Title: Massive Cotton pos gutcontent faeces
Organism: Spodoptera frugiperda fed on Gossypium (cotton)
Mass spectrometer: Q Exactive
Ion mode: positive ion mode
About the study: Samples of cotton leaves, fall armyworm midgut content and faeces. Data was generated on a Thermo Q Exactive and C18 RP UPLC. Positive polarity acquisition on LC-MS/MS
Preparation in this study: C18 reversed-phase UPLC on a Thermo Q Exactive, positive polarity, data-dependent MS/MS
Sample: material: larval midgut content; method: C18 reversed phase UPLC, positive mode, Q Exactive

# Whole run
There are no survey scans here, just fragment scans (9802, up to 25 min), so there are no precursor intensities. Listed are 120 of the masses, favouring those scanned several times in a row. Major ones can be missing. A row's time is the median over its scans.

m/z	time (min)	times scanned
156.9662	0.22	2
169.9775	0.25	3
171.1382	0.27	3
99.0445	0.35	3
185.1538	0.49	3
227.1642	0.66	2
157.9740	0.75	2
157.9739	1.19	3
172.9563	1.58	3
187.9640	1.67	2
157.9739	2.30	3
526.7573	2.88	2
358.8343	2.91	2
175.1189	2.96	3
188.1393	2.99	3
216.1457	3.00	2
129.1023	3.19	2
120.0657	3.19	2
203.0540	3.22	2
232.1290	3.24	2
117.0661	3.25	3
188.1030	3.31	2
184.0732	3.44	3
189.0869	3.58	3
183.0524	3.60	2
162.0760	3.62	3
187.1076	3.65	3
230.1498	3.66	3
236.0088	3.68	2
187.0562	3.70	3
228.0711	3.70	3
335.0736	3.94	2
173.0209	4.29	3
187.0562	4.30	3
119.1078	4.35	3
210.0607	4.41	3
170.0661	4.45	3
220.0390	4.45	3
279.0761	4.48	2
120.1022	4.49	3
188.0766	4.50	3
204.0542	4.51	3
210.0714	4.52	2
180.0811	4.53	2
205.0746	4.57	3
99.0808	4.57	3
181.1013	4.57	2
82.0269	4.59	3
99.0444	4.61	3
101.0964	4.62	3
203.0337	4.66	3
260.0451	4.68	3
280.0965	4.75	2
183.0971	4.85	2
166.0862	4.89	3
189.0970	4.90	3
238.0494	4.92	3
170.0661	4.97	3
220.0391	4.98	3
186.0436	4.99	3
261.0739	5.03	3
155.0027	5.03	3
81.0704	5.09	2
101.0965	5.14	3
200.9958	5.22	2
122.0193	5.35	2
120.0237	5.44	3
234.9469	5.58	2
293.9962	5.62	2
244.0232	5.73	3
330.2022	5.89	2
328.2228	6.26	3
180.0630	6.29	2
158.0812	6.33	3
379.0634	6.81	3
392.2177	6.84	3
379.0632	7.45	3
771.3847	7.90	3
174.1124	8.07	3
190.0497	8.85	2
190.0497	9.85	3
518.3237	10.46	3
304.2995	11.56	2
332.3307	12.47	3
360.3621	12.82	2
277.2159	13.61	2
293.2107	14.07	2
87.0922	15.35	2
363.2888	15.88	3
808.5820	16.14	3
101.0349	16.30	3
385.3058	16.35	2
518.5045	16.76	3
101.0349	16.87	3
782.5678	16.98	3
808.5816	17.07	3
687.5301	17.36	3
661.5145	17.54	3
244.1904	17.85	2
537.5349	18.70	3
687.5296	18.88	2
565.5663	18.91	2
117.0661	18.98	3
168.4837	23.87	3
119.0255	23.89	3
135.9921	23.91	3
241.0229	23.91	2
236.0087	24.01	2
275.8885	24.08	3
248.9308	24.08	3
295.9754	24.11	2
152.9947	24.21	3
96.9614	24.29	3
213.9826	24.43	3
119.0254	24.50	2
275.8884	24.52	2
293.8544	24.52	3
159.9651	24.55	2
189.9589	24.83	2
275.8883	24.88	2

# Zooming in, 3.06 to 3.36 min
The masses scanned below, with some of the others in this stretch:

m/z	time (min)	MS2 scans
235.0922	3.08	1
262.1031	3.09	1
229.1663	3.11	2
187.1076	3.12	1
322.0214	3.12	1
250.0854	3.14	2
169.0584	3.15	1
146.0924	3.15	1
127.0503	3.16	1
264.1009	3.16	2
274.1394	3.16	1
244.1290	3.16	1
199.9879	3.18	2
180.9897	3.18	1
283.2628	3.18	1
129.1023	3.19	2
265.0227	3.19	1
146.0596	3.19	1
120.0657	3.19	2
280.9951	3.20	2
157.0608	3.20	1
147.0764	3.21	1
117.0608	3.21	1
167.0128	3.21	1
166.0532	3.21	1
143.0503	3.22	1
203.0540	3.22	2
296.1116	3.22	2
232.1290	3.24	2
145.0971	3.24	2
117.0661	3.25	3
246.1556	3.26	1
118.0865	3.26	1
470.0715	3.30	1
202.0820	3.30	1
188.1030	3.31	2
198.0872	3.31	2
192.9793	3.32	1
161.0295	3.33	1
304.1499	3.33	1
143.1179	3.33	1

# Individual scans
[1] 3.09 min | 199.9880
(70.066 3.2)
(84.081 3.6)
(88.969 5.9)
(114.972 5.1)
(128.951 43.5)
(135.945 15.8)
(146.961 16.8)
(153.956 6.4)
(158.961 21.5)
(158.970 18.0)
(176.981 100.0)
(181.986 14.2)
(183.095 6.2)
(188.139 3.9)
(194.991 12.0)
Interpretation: Reads as inorganic or metal-containing ion.

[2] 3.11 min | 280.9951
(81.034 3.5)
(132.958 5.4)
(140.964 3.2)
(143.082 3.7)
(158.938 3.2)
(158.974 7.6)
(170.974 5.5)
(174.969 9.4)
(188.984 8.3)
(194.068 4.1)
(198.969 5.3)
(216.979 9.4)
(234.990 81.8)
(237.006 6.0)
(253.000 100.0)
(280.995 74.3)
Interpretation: Reads as inorganic or metal-containing ion.

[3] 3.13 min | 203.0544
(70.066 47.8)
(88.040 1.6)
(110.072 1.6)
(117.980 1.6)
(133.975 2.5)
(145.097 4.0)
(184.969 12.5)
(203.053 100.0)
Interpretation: Formula: undetermined. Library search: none.

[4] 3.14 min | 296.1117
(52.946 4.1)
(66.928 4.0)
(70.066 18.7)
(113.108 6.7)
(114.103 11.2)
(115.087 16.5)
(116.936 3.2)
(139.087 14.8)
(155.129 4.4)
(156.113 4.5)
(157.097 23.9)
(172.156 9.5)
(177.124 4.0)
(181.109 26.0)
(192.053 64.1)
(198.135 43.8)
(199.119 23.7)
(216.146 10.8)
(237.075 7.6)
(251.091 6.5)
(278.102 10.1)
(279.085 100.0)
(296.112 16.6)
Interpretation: Best ion formula, uncertain: C8H19N5O5P+.
Fragment ions: 70.066 C4H8N+ | 113.108 C6H13N2+ | 114.103 C5H12N3+ | 115.087 C5H11N2O+ | 139.087 C7H11N2O+ | 155.129 C7H15N4+ | 156.113 C7H14N3O+ | 157.097 C7H13N2O2+ | 172.156 C7H18N5+ | 192.053 C5H11N3O3P+ | 198.135 C8H16N5O+ (H3PO4 lost) | 199.119 C8H15N4O2+ (H4NO3P lost) | 216.146 C8H18N5O2+ (HPO3 lost) | 237.075 C6H14N4O4P+ (C2H5NO lost) | 251.091 C7H16N4O4P+ (CH3NO lost) | 278.102 C8H17N5O4P+ (H2O lost) | 279.085 C8H16N4O5P+ (NH3 lost) | 296.112 precursor
Candidates for C8H18N5O5P [M+H]+, with the chance of each: CC(=O)NC(CCCNC(=N)NP(=O)(O)O)C(N)=O (in silico), p=0.13 | not listed, p=0.87

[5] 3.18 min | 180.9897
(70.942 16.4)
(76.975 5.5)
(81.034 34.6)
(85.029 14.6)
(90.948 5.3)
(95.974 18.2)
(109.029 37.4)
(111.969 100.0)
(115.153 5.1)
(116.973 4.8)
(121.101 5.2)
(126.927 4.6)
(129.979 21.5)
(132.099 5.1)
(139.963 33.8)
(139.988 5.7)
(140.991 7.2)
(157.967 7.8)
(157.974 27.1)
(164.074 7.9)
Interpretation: Reads as inorganic or metal-containing ion.

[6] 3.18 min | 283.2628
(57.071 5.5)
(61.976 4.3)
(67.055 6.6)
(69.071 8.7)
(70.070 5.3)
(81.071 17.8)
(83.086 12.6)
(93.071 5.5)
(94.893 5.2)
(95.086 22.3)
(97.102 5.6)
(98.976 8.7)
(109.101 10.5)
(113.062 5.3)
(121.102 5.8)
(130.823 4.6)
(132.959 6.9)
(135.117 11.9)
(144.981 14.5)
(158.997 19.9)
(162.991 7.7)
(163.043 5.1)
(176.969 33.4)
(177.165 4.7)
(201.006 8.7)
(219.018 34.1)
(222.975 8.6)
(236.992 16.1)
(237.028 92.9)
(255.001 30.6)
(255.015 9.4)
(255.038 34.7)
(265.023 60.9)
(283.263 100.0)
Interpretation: Best ion formula, uncertain: C18H35O2+. Much of the strong signal is not assigned to this ion.

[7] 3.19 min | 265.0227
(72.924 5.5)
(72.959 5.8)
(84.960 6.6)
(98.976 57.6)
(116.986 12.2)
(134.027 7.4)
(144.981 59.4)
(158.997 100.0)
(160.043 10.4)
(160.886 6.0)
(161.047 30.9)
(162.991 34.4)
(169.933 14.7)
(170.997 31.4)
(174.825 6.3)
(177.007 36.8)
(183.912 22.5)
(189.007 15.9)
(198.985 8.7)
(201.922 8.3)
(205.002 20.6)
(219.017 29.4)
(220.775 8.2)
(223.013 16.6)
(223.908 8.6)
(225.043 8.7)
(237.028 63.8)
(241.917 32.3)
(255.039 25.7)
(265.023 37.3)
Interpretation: Neutral losses: CO to 237.028, C2H2O to 223.013, CH2O2 to 219.017, C2H4O2 to 205.002. Ranked ion formulas (unconfirmed): C8H10ClN2O6+ 0.09. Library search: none.

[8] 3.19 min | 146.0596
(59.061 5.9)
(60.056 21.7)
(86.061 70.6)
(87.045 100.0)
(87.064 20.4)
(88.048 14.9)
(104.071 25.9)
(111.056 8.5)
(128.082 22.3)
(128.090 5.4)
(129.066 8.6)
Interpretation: Small ions: 87.045 C4H7O2+. Formula: undetermined. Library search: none.

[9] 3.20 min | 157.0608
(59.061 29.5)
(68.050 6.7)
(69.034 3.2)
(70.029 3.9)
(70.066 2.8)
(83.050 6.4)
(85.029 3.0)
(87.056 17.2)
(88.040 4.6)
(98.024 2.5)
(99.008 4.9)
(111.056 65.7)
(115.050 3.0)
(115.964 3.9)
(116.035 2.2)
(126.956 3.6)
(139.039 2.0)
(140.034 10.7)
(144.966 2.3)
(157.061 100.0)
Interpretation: [M+H]+ of C6H8N2O3, probably 2-methyl-6-oxo-4,5-dihydro-1H-pyrimidine-4-carboxylic acid, CC1=NC(C(=O)O)CC(=O)N1.
Fragment ions: 59.061 C2H7N2+ (C4H2O3 lost) | 68.050 C4H6N+ (C2H3NO3 lost) | 69.034 C4H5O+ (C2H4N2O2 lost) | 70.029 C3H4NO+ (C3H5NO2 lost) | 70.066 C4H8N+ (C2HNO3 lost) | 83.050 C5H7O+ (CH2N2O2 lost) | 85.029 C4H5O2+ (C2H4N2O lost) | 87.056 C3H7N2O+ (C3H2O2 lost) | 88.040 C3H6NO2+ (C3H3NO lost) | 99.008 C4H3O3+ (C2H6N2 lost) | 111.056 C5H7N2O+ (CH2O2 lost) | 115.050 C4H7N2O2+ (C2H2O lost) | 140.034 C6H6NO3+ (NH3 lost) | 157.061 precursor
Candidates for C6H8N2O3 [M+H]+, with the chance of each: 2-methyl-6-oxo-4,5-dihydro-1H-pyrimidine-4-carboxylic acid, CC1=NC(C(=O)O)CC(=O)N1, p=0.75 | not listed, p=0.25

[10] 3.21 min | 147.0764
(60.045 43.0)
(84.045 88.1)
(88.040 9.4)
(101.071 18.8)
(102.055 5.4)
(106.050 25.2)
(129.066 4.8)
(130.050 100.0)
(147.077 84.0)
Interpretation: [M+H]+ of C5H10N2O3, probably Glutamine, NC(=O)CCC(N)C(=O)O. Class: Carboxylic acids and derivatives.
Fragment ions: 60.045 C2H6NO+ (C3H5NO2 lost) | 84.045 C4H6NO+ (CH5NO2 lost) | 88.040 C3H6NO2+ (C2H5NO lost) | 101.071 C4H9N2O+ (CH2O2 lost) | 102.055 C4H8NO2+ (CH3NO lost) | 106.050 C3H8NO3+ (C2H3N lost) | 129.066 C5H9N2O2+ (H2O lost) | 130.050 C5H8NO3+ (NH3 lost) | 147.077 precursor
Candidates for C5H10N2O3 [M+H]+, with the chance of each: Glutamine, NC(=O)CCC(N)C(=O)O, p=0.78 | not listed, p=0.22

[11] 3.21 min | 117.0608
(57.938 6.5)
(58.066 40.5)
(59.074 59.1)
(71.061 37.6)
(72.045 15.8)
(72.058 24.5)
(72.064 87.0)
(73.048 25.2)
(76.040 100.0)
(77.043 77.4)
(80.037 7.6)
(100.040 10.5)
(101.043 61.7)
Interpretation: Formula: undetermined. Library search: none.

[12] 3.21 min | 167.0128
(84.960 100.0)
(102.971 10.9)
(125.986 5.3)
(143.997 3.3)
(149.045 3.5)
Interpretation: Reads as inorganic or metal-containing ion.

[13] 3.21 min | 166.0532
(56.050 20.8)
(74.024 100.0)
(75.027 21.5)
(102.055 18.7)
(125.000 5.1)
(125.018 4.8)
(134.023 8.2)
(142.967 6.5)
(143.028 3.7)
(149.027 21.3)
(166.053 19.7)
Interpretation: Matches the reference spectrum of Methionine sulfoxide. Formula C5H11NO3S, ion [M+H]+, structure CS(=O)CCC(N)C(=O)O. Class: Carboxylic acids and derivatives.
Fragment ions: 56.050 C3H6N+ | 74.024 C2H4NO2+ (C3H8OS lost) | 102.055 C4H8NO2+ (CH4OS lost) | 149.027 C5H9O3S+ (NH3 lost) | 166.053 precursor

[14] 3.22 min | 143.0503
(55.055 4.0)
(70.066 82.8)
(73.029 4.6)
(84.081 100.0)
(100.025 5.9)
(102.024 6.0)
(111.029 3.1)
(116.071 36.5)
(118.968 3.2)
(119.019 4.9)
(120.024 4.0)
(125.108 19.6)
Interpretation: Small ions: 70.066 C4H8N+. Formula: undetermined. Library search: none.

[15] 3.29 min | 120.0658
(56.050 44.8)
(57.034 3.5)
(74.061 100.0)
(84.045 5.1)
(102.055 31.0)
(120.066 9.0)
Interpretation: Composition C4H10NO3+; not identified further. Class: Carboxylic acids and derivatives.
Fragment ions: 56.050 C3H6N+ (CH2O2 + H2O lost) | 74.061 C3H8NO+ (CH2O2 lost) | 84.045 C4H6NO+ (2 H2O lost) | 102.055 C4H8NO2+ (H2O lost) | 120.066 precursor

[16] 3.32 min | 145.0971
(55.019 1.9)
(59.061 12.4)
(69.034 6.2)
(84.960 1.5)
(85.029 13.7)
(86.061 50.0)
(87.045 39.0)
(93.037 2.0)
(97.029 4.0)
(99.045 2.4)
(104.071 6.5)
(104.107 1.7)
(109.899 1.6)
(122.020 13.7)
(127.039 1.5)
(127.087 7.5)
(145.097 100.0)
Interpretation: Composition C6H13N2O2+; not identified further. Class: Carboxylic acids and derivatives.
Fragment ions: 59.061 C2H7N2+ (C4H6O2 lost) | 69.034 C4H5O+ (C2H8N2O lost) | 85.029 C4H5O2+ (C2H8N2 lost) | 86.061 C4H8NO+ (C2H5NO lost) | 87.045 C4H7O2+ (C2H6N2 lost) | 99.045 C5H7O2+ (CH6N2 lost) | 104.071 C4H10NO2+ (C2H3N lost) | 127.087 C6H11N2O+ (H2O lost) | 145.097 precursor

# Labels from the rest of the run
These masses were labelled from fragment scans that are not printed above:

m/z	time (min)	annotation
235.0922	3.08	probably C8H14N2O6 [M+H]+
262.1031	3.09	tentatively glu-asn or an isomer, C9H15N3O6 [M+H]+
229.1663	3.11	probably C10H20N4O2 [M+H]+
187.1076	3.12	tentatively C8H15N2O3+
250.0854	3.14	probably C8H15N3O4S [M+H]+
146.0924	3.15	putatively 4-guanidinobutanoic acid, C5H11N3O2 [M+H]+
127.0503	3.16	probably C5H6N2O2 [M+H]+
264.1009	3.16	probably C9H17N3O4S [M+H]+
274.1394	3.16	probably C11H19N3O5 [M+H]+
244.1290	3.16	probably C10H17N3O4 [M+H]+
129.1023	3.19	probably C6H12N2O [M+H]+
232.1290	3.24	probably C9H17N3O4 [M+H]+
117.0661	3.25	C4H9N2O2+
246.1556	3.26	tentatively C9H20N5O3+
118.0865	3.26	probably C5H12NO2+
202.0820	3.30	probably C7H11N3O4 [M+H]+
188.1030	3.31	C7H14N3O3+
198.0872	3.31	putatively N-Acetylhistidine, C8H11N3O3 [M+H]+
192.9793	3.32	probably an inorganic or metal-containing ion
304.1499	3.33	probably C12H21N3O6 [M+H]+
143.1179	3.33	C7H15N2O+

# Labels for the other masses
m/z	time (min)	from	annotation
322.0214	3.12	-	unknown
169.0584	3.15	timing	probably [M+Na]+ of the molecule that gives 147.0764 (likely Glutamine)
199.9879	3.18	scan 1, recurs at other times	probably an inorganic or metal-containing ion (perhaps background, or a peak's tail)
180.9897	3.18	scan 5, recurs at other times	probably an inorganic or metal-containing ion (perhaps background, or a peak's tail)
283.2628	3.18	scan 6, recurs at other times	tentatively C18H35O2+ (the spectrum may be mixed) (perhaps background, or a peak's tail)
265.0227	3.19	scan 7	unknown
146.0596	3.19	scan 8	unknown
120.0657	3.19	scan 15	C4H10NO3+
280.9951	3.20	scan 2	probably an inorganic or metal-containing ion
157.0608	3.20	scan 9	likely 2-methyl-6-oxo-4,5-dihydro-1H-pyrimidine-4-carboxylic acid, C6H8N2O3 [M+H]+
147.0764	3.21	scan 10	likely Glutamine, C5H10N2O3 [M+H]+
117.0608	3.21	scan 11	unknown
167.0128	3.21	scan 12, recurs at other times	probably an inorganic or metal-containing ion (perhaps background, or a peak's tail)
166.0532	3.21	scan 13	putatively Methionine sulfoxide, C5H11NO3S [M+H]+
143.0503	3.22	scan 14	unknown
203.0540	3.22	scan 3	unknown
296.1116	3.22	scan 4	tentatively C8H19N5O5P+
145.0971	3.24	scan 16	C6H13N2O2+
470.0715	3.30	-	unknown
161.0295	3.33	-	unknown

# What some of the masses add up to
- At 3.21 min, 2 masses probably come from one molecule, likely Glutamine (C5H10N2O3): 147.0764 [M+H]+ and 169.0584 [M+Na]+.